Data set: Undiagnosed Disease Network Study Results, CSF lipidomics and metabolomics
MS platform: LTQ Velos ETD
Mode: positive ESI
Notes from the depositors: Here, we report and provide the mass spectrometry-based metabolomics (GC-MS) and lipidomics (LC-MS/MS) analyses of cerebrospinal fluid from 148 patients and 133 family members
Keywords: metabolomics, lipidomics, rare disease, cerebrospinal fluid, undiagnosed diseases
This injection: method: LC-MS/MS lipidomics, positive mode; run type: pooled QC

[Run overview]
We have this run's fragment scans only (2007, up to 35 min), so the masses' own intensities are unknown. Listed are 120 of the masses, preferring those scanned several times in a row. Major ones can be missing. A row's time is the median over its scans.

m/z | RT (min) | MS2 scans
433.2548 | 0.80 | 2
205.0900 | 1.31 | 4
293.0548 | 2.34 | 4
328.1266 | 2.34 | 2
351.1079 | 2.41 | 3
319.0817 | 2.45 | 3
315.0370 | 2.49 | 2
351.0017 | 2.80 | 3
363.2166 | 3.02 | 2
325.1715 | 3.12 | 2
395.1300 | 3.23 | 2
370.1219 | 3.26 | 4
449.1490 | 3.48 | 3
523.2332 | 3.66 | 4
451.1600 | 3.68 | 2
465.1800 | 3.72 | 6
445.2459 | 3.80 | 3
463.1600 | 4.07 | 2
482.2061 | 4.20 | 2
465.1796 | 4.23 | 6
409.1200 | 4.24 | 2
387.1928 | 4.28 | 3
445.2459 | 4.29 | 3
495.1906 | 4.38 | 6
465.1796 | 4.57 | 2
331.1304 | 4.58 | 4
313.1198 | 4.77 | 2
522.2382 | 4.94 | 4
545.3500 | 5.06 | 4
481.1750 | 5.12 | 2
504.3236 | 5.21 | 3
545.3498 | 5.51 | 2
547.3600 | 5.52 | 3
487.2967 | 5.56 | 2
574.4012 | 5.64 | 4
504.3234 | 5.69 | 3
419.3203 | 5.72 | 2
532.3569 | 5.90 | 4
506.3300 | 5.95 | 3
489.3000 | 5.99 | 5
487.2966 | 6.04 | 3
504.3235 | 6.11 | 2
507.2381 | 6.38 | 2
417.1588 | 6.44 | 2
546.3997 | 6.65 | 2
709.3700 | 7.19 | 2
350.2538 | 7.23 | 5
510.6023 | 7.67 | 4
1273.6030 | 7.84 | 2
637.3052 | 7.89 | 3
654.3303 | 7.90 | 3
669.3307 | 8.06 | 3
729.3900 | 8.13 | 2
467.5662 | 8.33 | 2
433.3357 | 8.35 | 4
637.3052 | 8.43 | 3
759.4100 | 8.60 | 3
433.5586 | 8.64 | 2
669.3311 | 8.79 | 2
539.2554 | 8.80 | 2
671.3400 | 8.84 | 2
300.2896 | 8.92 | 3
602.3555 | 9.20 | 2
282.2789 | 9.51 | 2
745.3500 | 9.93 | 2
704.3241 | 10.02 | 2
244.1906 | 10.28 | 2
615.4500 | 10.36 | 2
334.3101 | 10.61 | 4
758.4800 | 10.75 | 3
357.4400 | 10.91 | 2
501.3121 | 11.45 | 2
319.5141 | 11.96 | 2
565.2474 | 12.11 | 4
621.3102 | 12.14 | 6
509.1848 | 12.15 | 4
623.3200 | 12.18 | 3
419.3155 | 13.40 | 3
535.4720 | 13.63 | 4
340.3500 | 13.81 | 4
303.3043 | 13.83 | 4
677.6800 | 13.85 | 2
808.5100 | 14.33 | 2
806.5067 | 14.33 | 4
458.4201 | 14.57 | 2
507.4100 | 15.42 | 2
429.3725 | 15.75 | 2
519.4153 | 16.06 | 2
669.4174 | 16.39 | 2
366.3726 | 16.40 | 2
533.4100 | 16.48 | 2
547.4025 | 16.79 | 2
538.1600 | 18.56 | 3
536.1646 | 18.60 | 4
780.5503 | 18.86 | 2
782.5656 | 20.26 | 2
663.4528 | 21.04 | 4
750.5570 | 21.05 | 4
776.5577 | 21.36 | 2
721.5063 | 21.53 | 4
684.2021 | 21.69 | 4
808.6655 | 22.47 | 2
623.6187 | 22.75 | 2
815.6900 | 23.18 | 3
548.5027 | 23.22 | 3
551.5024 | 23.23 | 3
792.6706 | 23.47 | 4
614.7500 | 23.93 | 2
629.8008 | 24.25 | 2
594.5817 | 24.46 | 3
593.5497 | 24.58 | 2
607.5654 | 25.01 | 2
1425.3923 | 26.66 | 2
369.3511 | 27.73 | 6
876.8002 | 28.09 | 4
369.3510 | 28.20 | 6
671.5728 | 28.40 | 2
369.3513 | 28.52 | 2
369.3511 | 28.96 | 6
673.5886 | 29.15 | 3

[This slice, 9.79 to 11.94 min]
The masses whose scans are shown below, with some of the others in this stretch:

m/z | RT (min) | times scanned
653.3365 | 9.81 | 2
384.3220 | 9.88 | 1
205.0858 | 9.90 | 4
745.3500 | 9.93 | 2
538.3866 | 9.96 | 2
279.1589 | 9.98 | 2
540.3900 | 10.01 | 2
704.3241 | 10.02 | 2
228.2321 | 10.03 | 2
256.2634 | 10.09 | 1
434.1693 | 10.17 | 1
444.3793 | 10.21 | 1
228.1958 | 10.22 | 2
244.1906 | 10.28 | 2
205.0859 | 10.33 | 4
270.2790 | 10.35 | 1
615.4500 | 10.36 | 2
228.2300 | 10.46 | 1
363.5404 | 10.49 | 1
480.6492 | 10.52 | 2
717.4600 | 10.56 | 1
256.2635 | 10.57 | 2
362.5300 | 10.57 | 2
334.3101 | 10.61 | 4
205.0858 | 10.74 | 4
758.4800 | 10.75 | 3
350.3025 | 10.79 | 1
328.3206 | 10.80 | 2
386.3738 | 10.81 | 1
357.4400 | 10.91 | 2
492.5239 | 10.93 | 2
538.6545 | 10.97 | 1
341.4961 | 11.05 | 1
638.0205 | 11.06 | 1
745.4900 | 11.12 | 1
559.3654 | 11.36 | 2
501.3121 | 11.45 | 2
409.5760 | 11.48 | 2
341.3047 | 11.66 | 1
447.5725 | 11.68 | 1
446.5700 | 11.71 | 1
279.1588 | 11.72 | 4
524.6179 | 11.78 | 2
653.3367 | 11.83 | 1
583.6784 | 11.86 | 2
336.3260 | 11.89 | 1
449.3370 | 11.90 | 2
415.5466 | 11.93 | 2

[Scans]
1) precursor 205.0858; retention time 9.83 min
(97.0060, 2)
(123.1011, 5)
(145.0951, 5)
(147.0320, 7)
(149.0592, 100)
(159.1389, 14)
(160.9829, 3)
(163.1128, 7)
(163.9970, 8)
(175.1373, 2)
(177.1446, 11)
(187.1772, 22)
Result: Best ion formula, uncertain: C12H13O3+.
Peaks:
- m/z 149.0592 C9H9O2+ (C3H4O lost)

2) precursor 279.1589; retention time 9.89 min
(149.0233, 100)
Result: Tentatively Dibutyl phthalate, CCCCOC(=O)c1ccccc1C(=O)OCCCC or a related isomer (C16H22O4, [M+H]+). Likely class: Benzene and substituted derivatives.
Peaks:
- m/z 149.0233 C8H5O3+

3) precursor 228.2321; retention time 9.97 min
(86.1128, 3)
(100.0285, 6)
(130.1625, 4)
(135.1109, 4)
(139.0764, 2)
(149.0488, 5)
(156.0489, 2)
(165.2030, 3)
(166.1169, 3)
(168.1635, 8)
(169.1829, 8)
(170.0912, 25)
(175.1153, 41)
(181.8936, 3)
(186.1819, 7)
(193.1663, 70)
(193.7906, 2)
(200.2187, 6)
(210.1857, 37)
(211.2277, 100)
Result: Best ion formula, uncertain: C14H30NO+. This scan alone may not settle the call. Some main peaks are unassigned, so the spectrum may be mixed.

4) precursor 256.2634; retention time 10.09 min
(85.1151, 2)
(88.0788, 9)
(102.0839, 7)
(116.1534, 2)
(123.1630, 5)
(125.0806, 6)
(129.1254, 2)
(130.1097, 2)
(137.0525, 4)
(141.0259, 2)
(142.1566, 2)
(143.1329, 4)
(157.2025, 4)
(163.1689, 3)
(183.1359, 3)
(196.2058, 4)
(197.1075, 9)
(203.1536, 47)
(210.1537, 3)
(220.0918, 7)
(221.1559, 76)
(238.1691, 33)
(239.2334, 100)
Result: Best ion formula, uncertain: C16H34NO+. This scan alone may not settle the call.

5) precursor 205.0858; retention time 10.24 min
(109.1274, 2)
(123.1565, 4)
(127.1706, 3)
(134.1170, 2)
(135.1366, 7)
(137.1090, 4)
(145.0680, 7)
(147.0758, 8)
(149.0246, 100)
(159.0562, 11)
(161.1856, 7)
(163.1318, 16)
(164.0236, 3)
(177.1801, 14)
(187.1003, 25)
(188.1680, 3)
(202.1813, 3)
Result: The ion is C12H13O3+. This scan alone may not settle the call.

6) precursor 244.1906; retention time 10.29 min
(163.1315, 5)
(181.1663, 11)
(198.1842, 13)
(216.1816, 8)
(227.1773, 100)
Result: Best ion formula, uncertain: C13H26NO3+. This scan alone may not settle the call. Some main peaks are unassigned, so the spectrum may be mixed.

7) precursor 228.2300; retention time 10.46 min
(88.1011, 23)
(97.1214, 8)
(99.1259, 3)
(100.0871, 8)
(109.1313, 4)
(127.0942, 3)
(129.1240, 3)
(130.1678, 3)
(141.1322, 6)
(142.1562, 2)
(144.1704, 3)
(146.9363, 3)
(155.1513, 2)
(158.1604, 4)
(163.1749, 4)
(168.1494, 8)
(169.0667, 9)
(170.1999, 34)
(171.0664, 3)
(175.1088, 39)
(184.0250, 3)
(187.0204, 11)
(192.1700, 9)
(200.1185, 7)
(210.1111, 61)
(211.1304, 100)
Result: No annotation.

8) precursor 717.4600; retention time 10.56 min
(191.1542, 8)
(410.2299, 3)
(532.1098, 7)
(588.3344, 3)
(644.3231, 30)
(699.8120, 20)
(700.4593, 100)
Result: Best ion formula, uncertain: C42H61N4O6+. This scan alone may not settle the call.

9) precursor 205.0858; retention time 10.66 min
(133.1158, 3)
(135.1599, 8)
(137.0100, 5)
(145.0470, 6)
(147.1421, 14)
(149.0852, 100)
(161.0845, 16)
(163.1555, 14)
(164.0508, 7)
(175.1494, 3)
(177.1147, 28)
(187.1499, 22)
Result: Best ion formula, uncertain: C12H13O3+. This scan alone may not settle the call. Some main peaks are unassigned, so the spectrum may be mixed.

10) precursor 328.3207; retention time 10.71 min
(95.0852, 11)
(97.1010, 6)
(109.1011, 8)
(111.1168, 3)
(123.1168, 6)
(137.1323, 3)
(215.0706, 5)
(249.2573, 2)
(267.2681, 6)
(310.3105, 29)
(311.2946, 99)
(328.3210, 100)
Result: [M+H]+ of C20H41NO2; probably NAE 18:0, CCCCCCCCCCCCCCCCCC(=O)NCCO or a near isomer. Likely class: Organonitrogen compounds.
Peaks:
- m/z 95.0852 C7H11+
- m/z 97.1010 C7H13+
- m/z 109.1011 C8H13+
- m/z 123.1168 C9H15+
- m/z 267.2681 C18H35O+ (C2H7NO lost)
- m/z 310.3105 C20H40NO+ (H2O lost)
- m/z 311.2946 C20H39O2+ (NH3 lost)
- m/z 328.3210 C20H42NO2+ precursor

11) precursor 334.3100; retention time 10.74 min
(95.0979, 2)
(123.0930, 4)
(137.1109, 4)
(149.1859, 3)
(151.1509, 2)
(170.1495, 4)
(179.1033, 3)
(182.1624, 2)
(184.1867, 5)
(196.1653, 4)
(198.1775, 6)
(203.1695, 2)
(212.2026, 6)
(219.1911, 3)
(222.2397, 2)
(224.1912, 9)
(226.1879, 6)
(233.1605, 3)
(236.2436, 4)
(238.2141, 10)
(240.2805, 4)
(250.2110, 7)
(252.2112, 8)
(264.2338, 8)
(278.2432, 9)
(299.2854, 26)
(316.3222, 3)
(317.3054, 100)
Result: Best ion formula, uncertain: C22H40NO+. This scan alone may not settle the call.

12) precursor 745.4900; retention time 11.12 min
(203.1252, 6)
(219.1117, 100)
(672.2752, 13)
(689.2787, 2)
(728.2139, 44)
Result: Best ion formula, uncertain: C44H65N4O6+. This ion alone may not settle the call.

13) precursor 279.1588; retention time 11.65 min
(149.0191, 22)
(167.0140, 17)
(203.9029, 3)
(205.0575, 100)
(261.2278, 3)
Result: Best ion formula, uncertain: C16H23O4+. Some main peaks are unassigned, so the spectrum may be mixed.

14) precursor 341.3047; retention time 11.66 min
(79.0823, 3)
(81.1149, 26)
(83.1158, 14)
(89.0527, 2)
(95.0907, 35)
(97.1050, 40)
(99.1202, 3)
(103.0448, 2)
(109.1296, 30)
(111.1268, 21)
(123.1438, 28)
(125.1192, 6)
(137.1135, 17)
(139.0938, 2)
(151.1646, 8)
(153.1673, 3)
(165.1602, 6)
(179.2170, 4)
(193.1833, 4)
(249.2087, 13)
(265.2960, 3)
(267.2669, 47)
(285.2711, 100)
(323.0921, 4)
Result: Best ion formula, uncertain: C21H41O3+. Some main peaks are unassigned, so the spectrum may be mixed.

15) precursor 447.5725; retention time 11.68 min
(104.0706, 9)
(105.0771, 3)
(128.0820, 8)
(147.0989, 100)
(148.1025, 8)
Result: Small ions: 128.0820 C5H10N3O+, 104.0706 C4H10NO2+.

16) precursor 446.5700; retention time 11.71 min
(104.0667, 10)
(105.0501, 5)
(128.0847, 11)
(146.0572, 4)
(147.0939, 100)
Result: Reads as siloxane background ion. This scan alone may not settle the call.

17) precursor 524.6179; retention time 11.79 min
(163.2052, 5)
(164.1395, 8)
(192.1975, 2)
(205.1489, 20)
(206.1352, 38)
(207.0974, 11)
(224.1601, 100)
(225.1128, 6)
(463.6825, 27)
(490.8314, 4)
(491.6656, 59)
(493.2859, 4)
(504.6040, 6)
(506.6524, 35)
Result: Reads as inorganic or metal-containing ion. This scan alone may not settle the call.

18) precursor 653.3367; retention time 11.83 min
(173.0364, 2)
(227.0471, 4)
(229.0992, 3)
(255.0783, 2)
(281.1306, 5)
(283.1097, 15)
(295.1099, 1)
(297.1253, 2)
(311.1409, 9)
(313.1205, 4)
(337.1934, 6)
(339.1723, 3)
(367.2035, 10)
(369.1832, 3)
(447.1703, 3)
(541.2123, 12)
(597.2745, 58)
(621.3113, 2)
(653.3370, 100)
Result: Precursor loses C4H8 to 597.2745. Formula candidates: C34H55O8P2+ 0.55. Top candidate: [M+H]+ of C34H54O8P2. If C34H55O8P2+: peaks explained: 597.2745 C30H47O8P2+, 541.2123 C26H39O8P2+, 447.1703 C20H33O7P2+, 369.1832 C19H30O5P+, 367.2035 C20H32O4P+, 339.1723 C18H28O4P+, 337.1934 C19H30O3P+, 313.1205 C15H22O5P+, 311.1409 C16H24O4P+, 297.1253 C15H22O4P+, 283.1097 C14H20O4P+, 281.1306 C15H22O3P+, 229.0992 C11H18O3P+, 227.0471 C10H12O4P+.

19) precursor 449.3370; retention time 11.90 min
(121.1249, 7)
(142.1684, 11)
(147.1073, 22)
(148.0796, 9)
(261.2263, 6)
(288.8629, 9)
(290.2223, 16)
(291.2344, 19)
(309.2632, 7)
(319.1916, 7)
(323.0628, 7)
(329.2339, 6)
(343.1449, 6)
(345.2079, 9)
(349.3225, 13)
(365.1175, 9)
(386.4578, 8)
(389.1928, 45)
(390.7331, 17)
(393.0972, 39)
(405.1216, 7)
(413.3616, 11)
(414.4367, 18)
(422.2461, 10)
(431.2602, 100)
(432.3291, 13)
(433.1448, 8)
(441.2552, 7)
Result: Best ion formula, uncertain: C26H45N2O4+. This scan alone may not settle the call. Some main peaks are unassigned, so the spectrum may be mixed.

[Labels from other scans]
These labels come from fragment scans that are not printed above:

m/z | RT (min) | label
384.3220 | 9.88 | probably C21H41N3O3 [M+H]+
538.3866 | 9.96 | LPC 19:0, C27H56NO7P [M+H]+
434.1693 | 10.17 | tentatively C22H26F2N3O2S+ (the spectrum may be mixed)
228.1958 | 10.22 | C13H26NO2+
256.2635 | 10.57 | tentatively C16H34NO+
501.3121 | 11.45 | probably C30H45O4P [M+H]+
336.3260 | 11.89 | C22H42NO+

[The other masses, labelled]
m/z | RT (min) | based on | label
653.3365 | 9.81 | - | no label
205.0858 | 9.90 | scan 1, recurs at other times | tentatively C12H13O3+ (perhaps background, or a peak's tail)
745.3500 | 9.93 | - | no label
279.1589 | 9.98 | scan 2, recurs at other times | tentatively Dibutyl phthalate or an isomer, C16H22O4 [M+H]+, usually a lab contaminant (perhaps background, or a peak's tail)
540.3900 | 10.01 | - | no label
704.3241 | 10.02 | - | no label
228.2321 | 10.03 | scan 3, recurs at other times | tentatively C14H30NO+ (the spectrum may be mixed) (perhaps background, or a peak's tail)
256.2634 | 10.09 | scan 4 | tentatively C16H34NO+
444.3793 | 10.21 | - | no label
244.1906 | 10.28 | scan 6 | tentatively C13H26NO3+ (the spectrum may be mixed)
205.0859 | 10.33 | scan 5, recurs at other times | probably C12H13O3+ (perhaps background, or a peak's tail)
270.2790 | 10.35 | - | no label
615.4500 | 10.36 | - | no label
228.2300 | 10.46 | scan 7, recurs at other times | no label (perhaps background, or a peak's tail)
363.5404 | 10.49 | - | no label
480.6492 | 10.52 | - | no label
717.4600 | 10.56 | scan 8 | tentatively C42H61N4O6+
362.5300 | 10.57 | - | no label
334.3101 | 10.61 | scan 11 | tentatively C22H40NO+
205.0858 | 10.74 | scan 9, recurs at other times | tentatively C12H13O3+ (the spectrum may be mixed) (perhaps background, or a peak's tail)
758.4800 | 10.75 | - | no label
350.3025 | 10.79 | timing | probably [M+Na]+ of the molecule that gives 328.3206 (likely NAE 18:0 or an isomer)
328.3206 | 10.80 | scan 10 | likely NAE 18:0 or an isomer, C20H41NO2 [M+H]+
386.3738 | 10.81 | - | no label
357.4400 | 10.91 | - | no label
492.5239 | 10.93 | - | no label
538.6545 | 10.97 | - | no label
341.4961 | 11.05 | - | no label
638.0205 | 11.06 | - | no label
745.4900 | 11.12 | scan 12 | tentatively C44H65N4O6+
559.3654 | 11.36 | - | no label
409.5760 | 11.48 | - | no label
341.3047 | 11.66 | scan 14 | tentatively C21H41O3+ (the spectrum may be mixed)
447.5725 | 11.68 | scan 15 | no label
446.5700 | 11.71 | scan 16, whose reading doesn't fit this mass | no label
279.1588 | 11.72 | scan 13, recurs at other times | tentatively C16H23O4+ (the spectrum may be mixed) (perhaps background, or a peak's tail)
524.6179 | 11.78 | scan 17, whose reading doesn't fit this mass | no label
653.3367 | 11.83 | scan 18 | no label
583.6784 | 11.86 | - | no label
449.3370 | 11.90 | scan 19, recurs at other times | tentatively C26H45N2O4+ (the spectrum may be mixed) (perhaps background, or a peak's tail)
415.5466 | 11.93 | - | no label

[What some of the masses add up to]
- At 10.80 min, 2 masses probably come from one molecule, likely NAE 18:0 or an isomer (C20H41NO2): 328.3206 [M+H]+ and 350.3025 [M+Na]+.